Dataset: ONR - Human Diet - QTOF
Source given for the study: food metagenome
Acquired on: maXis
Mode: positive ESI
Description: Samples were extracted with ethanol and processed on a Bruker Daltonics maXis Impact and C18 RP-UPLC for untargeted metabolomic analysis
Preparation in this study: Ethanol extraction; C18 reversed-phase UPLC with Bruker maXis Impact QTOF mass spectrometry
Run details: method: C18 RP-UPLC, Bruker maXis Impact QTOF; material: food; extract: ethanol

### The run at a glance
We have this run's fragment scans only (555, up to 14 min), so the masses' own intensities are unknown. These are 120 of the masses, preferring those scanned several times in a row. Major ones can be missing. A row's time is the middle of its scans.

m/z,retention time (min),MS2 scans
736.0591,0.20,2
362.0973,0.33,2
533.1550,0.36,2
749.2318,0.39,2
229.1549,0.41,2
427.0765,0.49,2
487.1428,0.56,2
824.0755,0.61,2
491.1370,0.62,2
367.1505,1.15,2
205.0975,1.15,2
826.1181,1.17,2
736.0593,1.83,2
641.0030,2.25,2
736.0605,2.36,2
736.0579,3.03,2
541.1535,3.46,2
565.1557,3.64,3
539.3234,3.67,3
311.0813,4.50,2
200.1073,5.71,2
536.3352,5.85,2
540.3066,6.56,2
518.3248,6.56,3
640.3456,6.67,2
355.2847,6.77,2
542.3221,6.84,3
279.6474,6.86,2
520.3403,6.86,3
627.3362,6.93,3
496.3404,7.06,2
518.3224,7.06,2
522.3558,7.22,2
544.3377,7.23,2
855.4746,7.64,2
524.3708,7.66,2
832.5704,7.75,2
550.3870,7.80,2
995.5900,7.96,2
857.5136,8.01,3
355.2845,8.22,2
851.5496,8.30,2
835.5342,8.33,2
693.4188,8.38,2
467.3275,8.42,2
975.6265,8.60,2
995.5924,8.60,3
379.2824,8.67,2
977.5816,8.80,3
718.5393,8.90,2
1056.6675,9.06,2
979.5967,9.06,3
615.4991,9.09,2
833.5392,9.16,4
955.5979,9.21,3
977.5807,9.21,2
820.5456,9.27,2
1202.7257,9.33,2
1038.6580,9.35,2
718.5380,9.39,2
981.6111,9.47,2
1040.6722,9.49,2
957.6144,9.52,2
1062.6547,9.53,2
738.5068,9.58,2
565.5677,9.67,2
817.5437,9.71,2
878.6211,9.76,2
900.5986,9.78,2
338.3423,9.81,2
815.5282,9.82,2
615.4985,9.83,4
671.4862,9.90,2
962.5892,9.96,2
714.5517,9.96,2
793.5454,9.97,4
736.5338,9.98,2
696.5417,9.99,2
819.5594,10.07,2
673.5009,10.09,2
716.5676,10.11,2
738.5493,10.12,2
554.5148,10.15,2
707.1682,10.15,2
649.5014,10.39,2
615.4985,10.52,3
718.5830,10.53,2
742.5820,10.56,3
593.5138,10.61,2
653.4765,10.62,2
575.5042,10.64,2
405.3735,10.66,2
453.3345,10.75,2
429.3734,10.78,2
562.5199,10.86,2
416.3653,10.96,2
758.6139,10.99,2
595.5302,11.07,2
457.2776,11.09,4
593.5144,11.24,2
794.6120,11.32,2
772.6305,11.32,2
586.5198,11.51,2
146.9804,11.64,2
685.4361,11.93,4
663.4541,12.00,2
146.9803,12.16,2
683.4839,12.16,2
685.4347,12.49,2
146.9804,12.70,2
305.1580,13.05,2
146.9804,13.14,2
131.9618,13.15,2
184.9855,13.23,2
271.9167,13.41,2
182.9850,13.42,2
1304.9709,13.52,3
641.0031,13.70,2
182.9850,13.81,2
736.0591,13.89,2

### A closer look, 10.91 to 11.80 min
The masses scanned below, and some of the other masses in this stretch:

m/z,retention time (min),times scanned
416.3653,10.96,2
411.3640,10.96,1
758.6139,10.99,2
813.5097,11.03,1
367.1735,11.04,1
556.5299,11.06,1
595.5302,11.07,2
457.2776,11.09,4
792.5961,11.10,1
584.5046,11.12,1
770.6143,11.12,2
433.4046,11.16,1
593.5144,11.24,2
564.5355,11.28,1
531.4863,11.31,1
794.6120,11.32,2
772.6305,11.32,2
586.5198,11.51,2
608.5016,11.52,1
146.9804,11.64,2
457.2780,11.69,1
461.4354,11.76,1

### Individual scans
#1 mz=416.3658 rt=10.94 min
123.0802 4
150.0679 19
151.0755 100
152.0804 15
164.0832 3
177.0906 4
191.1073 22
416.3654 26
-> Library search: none. Candidate ion formulas, none certain: C24H51NO2P+, score 0.10.

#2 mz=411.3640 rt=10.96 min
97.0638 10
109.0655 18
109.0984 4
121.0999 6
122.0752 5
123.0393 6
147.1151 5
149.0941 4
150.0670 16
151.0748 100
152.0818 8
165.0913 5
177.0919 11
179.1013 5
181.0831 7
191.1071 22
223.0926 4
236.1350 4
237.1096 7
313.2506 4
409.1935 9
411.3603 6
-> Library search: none. Formula: undetermined. Small ions: 152.0818 C7H10N3O+, 109.0655 C7H9O+.

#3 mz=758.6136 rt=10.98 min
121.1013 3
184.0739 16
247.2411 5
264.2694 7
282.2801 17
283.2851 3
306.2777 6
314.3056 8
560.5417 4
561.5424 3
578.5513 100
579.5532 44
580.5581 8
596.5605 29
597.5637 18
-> A weak lead: HexCer 37:1;O3, C43H83NO9, [M+H]+. Estimated probability 0.64.
Fragment ions: 264.2694 = C18H34N+; 282.2801 = C18H36NO+; 314.3056 = C19H40NO2+; 560.5417 = C37H70NO2+; 578.5513 = C37H72NO3+; 597.5637 = C41H73O2+

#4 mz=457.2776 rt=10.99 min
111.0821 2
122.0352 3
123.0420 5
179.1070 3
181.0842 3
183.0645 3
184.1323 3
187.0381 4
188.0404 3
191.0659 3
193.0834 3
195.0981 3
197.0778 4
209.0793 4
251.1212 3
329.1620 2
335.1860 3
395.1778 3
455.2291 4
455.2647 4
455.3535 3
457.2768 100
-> Best ion formula, uncertain: C22H42NaO8+. This scan alone may not settle the call.

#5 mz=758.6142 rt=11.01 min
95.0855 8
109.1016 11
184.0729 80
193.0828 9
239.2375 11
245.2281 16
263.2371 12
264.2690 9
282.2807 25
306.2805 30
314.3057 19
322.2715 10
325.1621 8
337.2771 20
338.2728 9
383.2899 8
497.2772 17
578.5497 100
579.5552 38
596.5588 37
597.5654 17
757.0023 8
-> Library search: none. Formula: undetermined. Small ions: 109.1016 C8H13+, 95.0855 C7H11+.

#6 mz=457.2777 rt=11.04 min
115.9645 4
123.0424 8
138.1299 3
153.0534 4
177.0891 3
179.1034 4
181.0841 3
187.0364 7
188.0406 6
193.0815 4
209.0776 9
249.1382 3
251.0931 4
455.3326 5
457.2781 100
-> Best ion formula, uncertain: C22H42NaO8+. This scan alone may not settle the call.

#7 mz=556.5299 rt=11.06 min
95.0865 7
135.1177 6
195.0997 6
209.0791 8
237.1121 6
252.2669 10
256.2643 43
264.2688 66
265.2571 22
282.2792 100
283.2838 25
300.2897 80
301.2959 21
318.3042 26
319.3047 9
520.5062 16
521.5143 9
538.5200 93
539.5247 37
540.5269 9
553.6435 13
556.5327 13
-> Likely the lipid Cer 34:0;O3 (C34H69NO4, [M+H]+). Estimated probability 0.79.
Fragment ions: 95.0865 = C7H11+; 135.1177 = C10H15+; 256.2643 = C16H34NO+; 264.2688 = C18H34N+; 282.2792 = C18H36NO+; 300.2897 = C18H38NO2+; 538.5200 = C34H68NO3+ (H2O lost); 556.5327 = precursor

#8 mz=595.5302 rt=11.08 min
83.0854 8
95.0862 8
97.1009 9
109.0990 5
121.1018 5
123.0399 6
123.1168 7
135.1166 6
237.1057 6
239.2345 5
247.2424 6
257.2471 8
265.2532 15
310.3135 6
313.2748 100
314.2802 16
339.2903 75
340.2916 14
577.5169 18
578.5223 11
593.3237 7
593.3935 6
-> Best ion formula, uncertain: C37H71O5+.
Fragment ions: 83.0854 = C6H11+; 95.0862 = C7H11+; 97.1009 = C7H13+; 121.1018 = C9H13+; 123.1168 = C9H15+; 135.1166 = C10H15+; 247.2424 = C18H31+; 265.2532 = C18H33O+; 313.2748 = C19H37O3+; 339.2903 = C21H39O3+

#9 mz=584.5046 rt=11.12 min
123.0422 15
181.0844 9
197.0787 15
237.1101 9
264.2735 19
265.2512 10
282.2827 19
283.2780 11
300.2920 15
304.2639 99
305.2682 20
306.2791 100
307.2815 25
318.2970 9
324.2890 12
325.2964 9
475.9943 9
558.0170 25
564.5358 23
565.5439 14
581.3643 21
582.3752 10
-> A weak lead: Cer 38:5;O3, C38H67NO4, [M+H-H2O]+.

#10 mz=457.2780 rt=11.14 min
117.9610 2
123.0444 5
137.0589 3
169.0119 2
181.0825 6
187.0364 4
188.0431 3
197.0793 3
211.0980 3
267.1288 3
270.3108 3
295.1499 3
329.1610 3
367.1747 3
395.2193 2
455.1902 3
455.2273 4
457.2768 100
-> Best ion formula, uncertain: C22H42NaO8+. This scan alone may not settle the call.

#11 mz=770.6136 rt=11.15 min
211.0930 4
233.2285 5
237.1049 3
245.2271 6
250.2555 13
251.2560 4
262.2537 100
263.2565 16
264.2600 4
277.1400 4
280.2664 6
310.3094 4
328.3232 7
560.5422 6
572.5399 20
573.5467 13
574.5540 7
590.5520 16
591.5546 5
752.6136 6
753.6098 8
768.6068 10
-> Lipid HexCer 38:2;O3 (C44H83NO9, [M+H]+); chains and positions are not fixed. Estimated probability 0.98.
Fragment ions: 245.2271 = C18H29+; 262.2537 = C18H32N+; 560.5422 = C37H70NO2+; 573.5467 = C35H73O5+; 590.5520 = C38H72NO3+

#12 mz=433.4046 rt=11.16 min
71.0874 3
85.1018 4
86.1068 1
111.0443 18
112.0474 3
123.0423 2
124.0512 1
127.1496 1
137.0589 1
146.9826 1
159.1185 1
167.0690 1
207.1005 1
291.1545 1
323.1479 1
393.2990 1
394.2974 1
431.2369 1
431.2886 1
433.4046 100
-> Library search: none. Candidate ion formulas, none certain: C29H53O2+, score 0.11. Small ions: 124.0512 C5H6N3O+, 111.0443 C6H7O2+, 85.1018 C6H13+.

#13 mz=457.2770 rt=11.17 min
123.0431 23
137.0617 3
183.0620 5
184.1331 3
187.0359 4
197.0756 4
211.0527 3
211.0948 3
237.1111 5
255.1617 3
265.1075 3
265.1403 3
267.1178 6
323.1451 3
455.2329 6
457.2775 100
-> Best ion formula, uncertain: C22H42NaO8+. This scan alone may not settle the call.

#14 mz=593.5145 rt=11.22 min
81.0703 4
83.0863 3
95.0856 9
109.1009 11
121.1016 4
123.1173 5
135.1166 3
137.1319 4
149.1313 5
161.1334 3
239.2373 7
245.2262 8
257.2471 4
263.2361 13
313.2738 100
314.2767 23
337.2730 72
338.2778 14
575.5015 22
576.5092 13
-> C37H69O5+; most likely C37H68O5 as [M+H]+. No structure assigned.

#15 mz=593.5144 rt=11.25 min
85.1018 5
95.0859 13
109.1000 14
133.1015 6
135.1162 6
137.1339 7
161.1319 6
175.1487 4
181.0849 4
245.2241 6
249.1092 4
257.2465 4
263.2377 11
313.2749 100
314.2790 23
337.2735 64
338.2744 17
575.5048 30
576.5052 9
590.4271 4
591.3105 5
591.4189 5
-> C37H69O5+; most likely C37H68O5 as [M+H]+. No structure assigned. Estimated probability 0.98. Likely class: Glycerolipids.
Fragment ions: 85.1018 = C6H13+; 95.0859 = C7H11+; 133.1015 = C10H13+; 135.1162 = C10H15+; 175.1487 = C13H19+; 263.2377 = C18H31O+; 313.2749 = C19H37O3+; 575.5048 = C37H67O4+ (H2O lost)

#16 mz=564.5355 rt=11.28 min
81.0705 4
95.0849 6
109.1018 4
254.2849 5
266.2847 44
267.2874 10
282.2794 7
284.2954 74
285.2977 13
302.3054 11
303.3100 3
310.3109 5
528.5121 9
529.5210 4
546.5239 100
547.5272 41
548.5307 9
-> Ion formula C36H70NO3+; adduct and structure open.

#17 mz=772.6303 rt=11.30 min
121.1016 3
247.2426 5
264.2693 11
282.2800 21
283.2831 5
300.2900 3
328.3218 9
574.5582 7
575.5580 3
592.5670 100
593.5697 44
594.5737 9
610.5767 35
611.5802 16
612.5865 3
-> C44H86NO9+; most likely C44H85NO9 as [M+H]+. No structure assigned. Estimated probability 0.99. Likely class: Sphingolipids.
Fragment ions: 247.2426 = C18H31+; 264.2693 = C18H34N+; 282.2800 = C18H36NO+; 328.3218 = C20H42NO2+; 574.5582 = C38H72NO2+; 592.5670 = C38H74NO3+

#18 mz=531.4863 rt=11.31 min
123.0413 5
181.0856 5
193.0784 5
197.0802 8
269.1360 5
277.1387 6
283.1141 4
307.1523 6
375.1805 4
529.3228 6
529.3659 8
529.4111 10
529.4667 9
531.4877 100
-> Best ion formula, uncertain: C32H64N2NaO2+. This ion alone may not settle the call.

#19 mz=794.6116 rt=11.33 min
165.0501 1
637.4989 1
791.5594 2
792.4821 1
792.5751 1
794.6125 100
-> Appears at about the same time as scan 17, and together they fit one molecule, C44H85NO9, as [M+H]+ there and [M+Na]+ here. The ion is then C44H85NNaO9+.

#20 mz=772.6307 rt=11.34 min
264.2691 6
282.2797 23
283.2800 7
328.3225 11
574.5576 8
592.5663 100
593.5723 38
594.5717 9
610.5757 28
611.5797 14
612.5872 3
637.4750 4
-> C44H86NO9+; most likely C44H85NO9 as [M+H]+. No structure assigned. Estimated probability 0.99. Likely class: Sphingolipids.
Fragment ions: 264.2691 = C18H34N+; 282.2797 = C18H36NO+; 328.3225 = C20H42NO2+; 574.5576 = C38H72NO2+; 592.5663 = C38H74NO3+

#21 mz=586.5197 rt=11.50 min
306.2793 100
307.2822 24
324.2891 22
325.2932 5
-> C38H68NO3+; most likely C38H67NO3 as [M+H]+. No structure assigned. Estimated probability 0.90. Likely class: Fatty Acyls.
Fragment ions: 306.2793 = C20H36NO+
Ranked candidates for C38H67NO3 [M+H]+: CCCCCC=CCC=CCCCCCCCC(=O)NCCOC(=O)CCCCCCCC=CCC=CCCCCC (in silico) 0.17; CCCCCC=CCC=CCCCCCCCC(=O)N(CCO)C(=O)CCCCCCCC=CCC=CCCCCC 0.14; other 0.69

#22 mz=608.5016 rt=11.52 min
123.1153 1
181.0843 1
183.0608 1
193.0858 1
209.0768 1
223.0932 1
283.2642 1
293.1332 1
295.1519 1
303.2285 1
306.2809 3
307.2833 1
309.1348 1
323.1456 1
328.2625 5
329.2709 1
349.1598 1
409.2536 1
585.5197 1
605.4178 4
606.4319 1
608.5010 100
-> Appears at about the same time as scan 21, and together they fit one molecule, C38H67NO3, as [M+H]+ there and [M+Na]+ here. So this ion is probably C38H67NNaO3+.

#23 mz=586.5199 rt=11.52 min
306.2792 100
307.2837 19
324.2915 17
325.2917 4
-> C38H68NO3+; most likely C38H67NO3 as [M+H]+. No structure assigned. Estimated probability 0.94. Likely class: Fatty Acyls.
Fragment ions: 306.2792 = C20H36NO+; 324.2915 = C20H38NO2+
Ranked candidates for C38H67NO3 [M+H]+: CCCCCC=CCC=CCCCCCCCC(=O)NCCOC(=O)CCCCCCCC=CCC=CCCCCC (in silico) 0.18; CCCCCC=CCC=CCCCCCCCC(=O)N(CCO)C(=O)CCCCCCCC=CCC=CCCCCC 0.04; other 0.78

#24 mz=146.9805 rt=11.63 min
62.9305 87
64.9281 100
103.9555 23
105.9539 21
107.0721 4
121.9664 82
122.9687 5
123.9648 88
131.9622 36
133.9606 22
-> Likely inorganic or metal-containing ion. Estimated probability 0.80.

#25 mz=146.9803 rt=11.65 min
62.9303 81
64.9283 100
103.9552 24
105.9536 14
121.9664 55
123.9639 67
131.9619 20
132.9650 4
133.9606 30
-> Likely inorganic or metal-containing ion. Estimated probability 0.80.

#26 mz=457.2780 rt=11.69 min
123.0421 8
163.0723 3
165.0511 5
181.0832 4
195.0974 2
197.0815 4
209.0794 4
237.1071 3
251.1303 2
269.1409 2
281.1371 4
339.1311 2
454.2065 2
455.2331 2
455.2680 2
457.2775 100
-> Best ion formula, uncertain: C22H42NaO8+. This scan alone may not settle the call.

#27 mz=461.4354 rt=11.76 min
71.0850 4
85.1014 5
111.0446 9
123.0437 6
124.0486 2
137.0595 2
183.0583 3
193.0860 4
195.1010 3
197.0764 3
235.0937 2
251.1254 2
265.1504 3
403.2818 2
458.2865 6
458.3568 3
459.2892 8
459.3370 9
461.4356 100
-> Best ion formula, uncertain: C31H57O2+. This scan alone may not settle the call.

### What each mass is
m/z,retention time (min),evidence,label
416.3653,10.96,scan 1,unassigned
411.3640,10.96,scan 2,unassigned
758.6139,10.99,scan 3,"tentatively HexCer 37:1;O3, C43H83NO9 [M+H]+"
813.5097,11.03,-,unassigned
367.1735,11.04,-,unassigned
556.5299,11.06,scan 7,"likely Cer 34:0;O3, C34H69NO4 [M+H]+"
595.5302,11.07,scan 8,tentatively C37H71O5+
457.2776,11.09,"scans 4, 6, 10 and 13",tentatively C22H42NaO8+
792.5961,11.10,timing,probably [M+Na]+ of the molecule that gives 770.6143 (HexCer 38:2;O3)
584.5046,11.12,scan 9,"tentatively Cer 38:5;O3, C38H67NO4 [M+H-H2O]+"
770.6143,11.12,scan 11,"HexCer 38:2;O3, C44H83NO9 [M+H]+"
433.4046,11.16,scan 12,unassigned
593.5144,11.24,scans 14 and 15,probably C37H68O5 [M+H]+
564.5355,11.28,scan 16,probably C36H70NO3+
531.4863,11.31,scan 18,tentatively C32H64N2NaO2+
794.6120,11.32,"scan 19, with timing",probably [M+Na]+ of the molecule that gives 772.6305 (C44H85NO9)
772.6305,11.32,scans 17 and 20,probably C44H85NO9 [M+H]+
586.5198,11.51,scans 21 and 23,probably C38H67NO3 [M+H]+
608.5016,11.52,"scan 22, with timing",probably [M+Na]+ of the molecule that gives 586.5198 (C38H67NO3)
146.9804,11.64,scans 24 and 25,probably an inorganic or metal-containing ion
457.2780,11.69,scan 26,tentatively C22H42NaO8+
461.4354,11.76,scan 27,tentatively C31H57O2+

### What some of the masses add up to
- At 11.12 min, 2 masses probably come from one molecule, HexCer 38:2;O3 (C44H83NO9): 770.6143 [M+H]+ and 792.5961 [M+Na]+.
- At 11.32 min, 2 masses probably come from one molecule, C44H85NO9: 772.6305 [M+H]+ and 794.6120 [M+Na]+.
- At 11.51 min, 2 masses probably come from one molecule, C38H67NO3: 586.5198 [M+H]+ and 608.5016 [M+Na]+.